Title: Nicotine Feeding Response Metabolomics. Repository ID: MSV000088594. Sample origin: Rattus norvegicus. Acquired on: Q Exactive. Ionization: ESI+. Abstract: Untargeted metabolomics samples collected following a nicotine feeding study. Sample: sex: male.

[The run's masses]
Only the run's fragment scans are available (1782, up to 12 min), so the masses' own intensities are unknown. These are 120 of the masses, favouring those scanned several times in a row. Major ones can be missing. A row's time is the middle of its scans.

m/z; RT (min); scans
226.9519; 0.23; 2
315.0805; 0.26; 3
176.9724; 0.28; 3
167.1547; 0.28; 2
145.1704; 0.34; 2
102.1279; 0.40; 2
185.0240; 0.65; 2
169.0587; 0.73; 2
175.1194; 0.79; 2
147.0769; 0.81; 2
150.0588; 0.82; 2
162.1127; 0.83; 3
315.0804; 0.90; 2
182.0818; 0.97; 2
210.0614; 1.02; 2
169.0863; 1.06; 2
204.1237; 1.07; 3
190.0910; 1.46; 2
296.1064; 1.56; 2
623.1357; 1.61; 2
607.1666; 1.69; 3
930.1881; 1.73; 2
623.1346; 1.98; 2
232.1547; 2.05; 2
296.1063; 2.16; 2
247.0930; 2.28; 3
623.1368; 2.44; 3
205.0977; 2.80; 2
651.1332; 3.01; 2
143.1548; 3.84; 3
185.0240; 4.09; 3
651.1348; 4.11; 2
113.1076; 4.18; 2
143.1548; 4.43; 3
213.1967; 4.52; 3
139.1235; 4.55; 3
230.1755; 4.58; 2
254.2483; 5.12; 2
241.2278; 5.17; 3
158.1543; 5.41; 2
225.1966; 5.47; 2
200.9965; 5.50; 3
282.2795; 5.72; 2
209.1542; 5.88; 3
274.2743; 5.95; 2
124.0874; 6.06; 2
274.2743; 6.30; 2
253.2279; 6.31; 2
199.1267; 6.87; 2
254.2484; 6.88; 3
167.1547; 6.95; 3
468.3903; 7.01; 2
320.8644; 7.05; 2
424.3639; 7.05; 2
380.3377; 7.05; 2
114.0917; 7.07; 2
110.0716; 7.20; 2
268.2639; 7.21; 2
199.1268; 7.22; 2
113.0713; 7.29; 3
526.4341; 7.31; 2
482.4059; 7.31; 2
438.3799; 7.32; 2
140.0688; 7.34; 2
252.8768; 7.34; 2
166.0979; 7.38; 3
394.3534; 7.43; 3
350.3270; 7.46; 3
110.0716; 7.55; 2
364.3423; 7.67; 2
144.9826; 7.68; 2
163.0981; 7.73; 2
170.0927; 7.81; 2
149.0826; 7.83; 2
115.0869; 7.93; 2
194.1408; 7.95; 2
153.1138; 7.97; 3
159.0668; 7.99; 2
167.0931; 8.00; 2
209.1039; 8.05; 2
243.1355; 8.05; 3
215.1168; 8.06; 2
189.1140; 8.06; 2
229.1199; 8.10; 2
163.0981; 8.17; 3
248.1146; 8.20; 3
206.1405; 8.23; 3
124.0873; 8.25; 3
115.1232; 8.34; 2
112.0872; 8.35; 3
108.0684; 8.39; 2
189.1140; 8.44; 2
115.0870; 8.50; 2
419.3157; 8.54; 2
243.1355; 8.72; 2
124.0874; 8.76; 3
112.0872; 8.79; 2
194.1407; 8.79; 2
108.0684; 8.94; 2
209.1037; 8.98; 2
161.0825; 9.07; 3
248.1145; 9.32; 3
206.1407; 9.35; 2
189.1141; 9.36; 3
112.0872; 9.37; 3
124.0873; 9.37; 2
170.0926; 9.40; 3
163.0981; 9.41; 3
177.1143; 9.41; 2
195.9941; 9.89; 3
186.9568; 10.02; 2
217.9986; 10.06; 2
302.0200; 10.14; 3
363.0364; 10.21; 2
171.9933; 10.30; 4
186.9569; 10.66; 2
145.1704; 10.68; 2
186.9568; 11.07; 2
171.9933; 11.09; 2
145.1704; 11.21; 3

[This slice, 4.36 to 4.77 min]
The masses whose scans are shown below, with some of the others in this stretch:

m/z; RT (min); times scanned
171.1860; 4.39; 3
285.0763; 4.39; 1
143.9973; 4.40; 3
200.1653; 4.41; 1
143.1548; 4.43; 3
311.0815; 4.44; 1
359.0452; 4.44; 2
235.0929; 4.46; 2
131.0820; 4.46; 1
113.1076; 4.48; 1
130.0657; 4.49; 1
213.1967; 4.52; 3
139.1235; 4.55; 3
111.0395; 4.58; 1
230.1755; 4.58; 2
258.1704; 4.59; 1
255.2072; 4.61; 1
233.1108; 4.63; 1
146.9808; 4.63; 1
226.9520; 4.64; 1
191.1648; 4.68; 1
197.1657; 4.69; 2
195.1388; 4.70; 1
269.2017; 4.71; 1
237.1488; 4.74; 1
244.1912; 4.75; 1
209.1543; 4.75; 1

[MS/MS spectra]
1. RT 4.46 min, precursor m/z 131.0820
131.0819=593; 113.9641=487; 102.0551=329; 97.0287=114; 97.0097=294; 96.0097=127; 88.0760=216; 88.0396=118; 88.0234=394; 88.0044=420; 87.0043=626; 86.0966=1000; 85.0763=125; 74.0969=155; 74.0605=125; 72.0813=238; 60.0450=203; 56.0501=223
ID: Precursor loses HNCO to 88.0760, CH2O2 to 85.0763, C2H5NO2 to 56.0501. The ion is C5H11N2O2+. A better scan would help confirm this. Much of the strong signal is not assigned to this ion.

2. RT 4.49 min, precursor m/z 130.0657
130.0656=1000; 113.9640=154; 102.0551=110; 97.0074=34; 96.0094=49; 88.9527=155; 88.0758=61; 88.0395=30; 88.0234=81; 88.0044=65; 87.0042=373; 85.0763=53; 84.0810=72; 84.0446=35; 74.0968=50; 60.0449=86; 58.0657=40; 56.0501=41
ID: Tentative composition C9H8N+. Possibly formed in the source.

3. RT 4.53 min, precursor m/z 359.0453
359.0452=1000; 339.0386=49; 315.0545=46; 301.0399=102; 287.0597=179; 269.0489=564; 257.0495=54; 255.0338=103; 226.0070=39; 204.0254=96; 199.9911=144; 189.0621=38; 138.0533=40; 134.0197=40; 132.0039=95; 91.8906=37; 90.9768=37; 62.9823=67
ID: Tentative formulas, best first: C9H12N4NaO10+ 0.50; C15H11N4O5S+ 0.13. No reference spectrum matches.

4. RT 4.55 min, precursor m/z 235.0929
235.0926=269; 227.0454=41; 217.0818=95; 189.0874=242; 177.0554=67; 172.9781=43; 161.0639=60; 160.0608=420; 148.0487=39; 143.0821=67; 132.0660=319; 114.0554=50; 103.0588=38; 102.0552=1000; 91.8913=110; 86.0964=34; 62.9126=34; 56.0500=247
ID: Precursor loses CH2O2 to 189.0874, C2H5NO2 to 160.0608. Assigned product ions: 160.0608 C6H10NO4+, 102.0552 C4H8NO2+. [M+H]+ of C8H14N2O6; best candidate, uncertain: Ethylenediaminetriacetic acid, O=C(O)CNCCN(CC(=O)O)CC(=O)O.
Structure candidates for C8H14N2O6 [M+H]+, most likely first:
70% Ethylenediaminetriacetic acid, O=C(O)CNCCN(CC(=O)O)CC(=O)O
30% not listed

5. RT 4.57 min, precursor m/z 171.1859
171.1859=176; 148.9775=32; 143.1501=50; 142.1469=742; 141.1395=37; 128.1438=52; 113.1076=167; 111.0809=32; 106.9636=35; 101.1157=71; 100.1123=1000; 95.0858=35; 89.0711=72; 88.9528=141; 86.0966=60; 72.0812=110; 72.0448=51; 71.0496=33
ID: Assigned product ions: 128.1438 C8H18N+, 113.1076 C6H13N2+, 100.1123 C6H14N+, 86.0966 C5H12N+, 72.0812 C4H10N+. C10H23N2+; most likely C10H22N2 as [M+H]+. No structure assigned.
Structure candidates for C10H22N2 [M+H]+, most likely first:
15% N,N,N',N'-tetraethylethene-1,2-diamine, CCN(C=CN(CC)CC)CC
85% not listed

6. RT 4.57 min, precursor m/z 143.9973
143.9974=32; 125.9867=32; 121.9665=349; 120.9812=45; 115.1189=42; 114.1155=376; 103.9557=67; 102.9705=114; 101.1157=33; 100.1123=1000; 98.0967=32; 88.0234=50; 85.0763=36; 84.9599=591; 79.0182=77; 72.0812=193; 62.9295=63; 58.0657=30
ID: Small ions: 79.0182 C5H3O+. No formula scored well. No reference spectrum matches.

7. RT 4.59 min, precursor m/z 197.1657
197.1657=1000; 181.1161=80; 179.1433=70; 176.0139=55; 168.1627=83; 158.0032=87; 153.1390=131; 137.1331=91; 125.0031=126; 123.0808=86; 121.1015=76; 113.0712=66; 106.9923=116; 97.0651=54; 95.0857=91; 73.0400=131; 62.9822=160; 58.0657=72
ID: Small ions: 153.1390 C9H17N2+, 137.1331 C10H17+, 123.0808 C8H11O+, 95.0857 C7H11+, 73.0400 C2H5N2O+. No formula scored well. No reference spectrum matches.

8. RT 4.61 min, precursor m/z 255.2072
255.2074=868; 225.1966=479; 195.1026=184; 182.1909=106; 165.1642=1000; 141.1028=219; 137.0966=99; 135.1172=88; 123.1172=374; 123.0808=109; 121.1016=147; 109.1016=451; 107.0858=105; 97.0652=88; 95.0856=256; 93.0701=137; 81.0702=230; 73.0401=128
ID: Precursor loses CH2O to 225.1966. Assigned product ions: 225.1966 C13H25N2O+, 165.1642 C12H21+, 109.1016 C8H13+. Tentative composition C14H27N2O2+.

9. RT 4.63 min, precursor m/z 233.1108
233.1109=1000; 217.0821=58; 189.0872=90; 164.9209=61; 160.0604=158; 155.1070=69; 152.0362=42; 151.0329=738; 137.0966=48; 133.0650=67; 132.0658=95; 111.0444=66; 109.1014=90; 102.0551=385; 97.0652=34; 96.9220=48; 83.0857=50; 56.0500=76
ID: C13H17N2S+; most likely C13H16N2S as [M+H]+. No structure assigned. A better scan would help confirm this.

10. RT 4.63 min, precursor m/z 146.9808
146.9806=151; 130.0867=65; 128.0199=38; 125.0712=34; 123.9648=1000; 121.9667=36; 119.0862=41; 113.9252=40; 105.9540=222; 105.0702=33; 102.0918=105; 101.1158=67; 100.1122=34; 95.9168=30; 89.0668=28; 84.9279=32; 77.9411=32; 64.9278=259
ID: Likely inorganic or metal-containing ion.

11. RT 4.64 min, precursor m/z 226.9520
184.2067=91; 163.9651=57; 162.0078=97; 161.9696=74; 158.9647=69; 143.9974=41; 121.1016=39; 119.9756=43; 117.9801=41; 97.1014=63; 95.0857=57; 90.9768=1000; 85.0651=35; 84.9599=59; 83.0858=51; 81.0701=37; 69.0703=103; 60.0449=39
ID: Likely salt cluster ion.

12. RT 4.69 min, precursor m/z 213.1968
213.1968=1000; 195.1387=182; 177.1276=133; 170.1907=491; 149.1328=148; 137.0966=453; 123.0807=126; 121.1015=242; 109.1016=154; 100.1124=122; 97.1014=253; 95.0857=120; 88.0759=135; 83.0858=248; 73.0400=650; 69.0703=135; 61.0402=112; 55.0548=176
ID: Precursor loses HNCO to 170.1907. Fragments: 170.1907 C11H24N+, 121.1015 C9H13+, 97.1014 C7H13+, 83.0858 C6H11+, 73.0400 C2H5N2O+, 55.0548 C4H7+. C12H25N2O+; most likely C12H24N2O as [M+H]+. No structure assigned.

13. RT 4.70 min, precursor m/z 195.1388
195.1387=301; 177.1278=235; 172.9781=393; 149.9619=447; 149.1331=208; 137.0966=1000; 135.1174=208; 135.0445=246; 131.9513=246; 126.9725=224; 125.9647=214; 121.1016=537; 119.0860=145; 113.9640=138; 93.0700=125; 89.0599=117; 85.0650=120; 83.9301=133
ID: Precursor loses H2O to 177.1278, CH2O2 to 149.1331, C2H4O2 to 135.1174. Fragment formulas: 177.1278 C12H17O+, 149.1331 C11H17+, 137.0966 C9H13O+, 121.1016 C9H13+. C12H19O2+; most likely C12H18O2 as [M+H]+. No structure assigned.

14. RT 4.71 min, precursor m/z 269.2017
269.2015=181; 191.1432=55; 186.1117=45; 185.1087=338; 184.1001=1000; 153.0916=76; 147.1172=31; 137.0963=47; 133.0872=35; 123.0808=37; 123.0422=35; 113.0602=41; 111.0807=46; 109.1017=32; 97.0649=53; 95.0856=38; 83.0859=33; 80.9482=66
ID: [M+H]+ of C18H24N2; best candidate, uncertain: 6PPD, CC(C)CC(C)Nc1ccc(Nc2ccccc2)cc1.
Structure candidates for C18H24N2 [M+H]+, most likely first:
66% 6PPD, CC(C)CC(C)Nc1ccc(Nc2ccccc2)cc1
25% N-(4-Methylpentan-2-yl)-N-phenylbenzene-1,4-diamine, CC(C)CC(C)N(c1ccccc1)c1ccc(N)cc1
9% not listed

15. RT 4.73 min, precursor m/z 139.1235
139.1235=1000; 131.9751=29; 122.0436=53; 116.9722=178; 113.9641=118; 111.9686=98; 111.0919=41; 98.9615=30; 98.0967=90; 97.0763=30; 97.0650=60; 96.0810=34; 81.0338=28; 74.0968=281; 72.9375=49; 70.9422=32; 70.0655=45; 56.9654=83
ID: Precursor loses C2H4 to 111.0919, C3H6 to 97.0763. Tentative composition C8H15N2+. This spectrum alone may not be enough to confirm it.

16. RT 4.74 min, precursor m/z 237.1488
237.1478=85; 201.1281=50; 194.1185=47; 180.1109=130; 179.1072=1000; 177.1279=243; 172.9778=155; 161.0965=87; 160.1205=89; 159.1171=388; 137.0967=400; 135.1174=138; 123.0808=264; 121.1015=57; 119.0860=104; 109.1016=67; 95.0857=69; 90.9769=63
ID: Precursor loses C2H4O2 to 177.1279. Assigned product ions: 179.1072 C11H15O2+, 137.0967 C9H13O+. C14H21O3+; most likely C14H20O3 as [M+H]+. No structure assigned.
Structure candidates for C14H20O3 [M+H]+, most likely first:
47% CC(=O)C=C(C)C12OOC(C=C1C)CC2(C)C
12% CC(=O)C=C(C)C12OC1(C)C1OC1CC2(C)C
10% 4-[5-(4-oxopentan-2-yl)furan-2-yl]pentan-2-one, CC(=O)CC(C)c1ccc(C(C)CC(C)=O)o1
31% not listed

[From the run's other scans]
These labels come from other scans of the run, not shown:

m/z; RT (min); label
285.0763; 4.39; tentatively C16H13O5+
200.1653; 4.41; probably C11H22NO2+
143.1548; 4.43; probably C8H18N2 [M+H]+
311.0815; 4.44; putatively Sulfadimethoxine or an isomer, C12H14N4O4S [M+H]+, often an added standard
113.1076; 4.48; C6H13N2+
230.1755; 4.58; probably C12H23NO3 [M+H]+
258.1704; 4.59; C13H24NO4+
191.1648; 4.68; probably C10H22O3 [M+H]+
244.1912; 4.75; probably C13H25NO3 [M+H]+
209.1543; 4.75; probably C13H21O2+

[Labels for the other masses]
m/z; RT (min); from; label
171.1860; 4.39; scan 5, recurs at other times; probably C10H22N2 [M+H]+ (perhaps background, or a peak's tail)
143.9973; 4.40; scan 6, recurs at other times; unassigned (perhaps background, or a peak's tail)
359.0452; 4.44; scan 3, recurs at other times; unassigned (perhaps background, or a peak's tail)
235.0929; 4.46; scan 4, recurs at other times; tentatively Ethylenediaminetriacetic acid, C8H14N2O6 [M+H]+ (perhaps background, or a peak's tail)
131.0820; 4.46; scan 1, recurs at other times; probably C5H11N2O2+ (the spectrum may be mixed) (perhaps background, or a peak's tail)
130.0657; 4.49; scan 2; tentatively C9H8N+
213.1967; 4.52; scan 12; probably C12H24N2O [M+H]+
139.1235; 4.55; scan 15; tentatively C8H15N2+
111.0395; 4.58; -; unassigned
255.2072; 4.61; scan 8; tentatively C14H27N2O2+
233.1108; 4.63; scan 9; probably C13H16N2S [M+H]+
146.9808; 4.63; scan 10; probably an inorganic or metal-containing ion
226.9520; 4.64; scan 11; probably a salt cluster ion
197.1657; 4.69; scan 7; unassigned
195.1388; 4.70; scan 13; probably C12H18O2 [M+H]+
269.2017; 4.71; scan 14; tentatively 6PPD, C18H24N2 [M+H]+, usually a lab contaminant
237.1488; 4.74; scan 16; probably C14H20O3 [M+H]+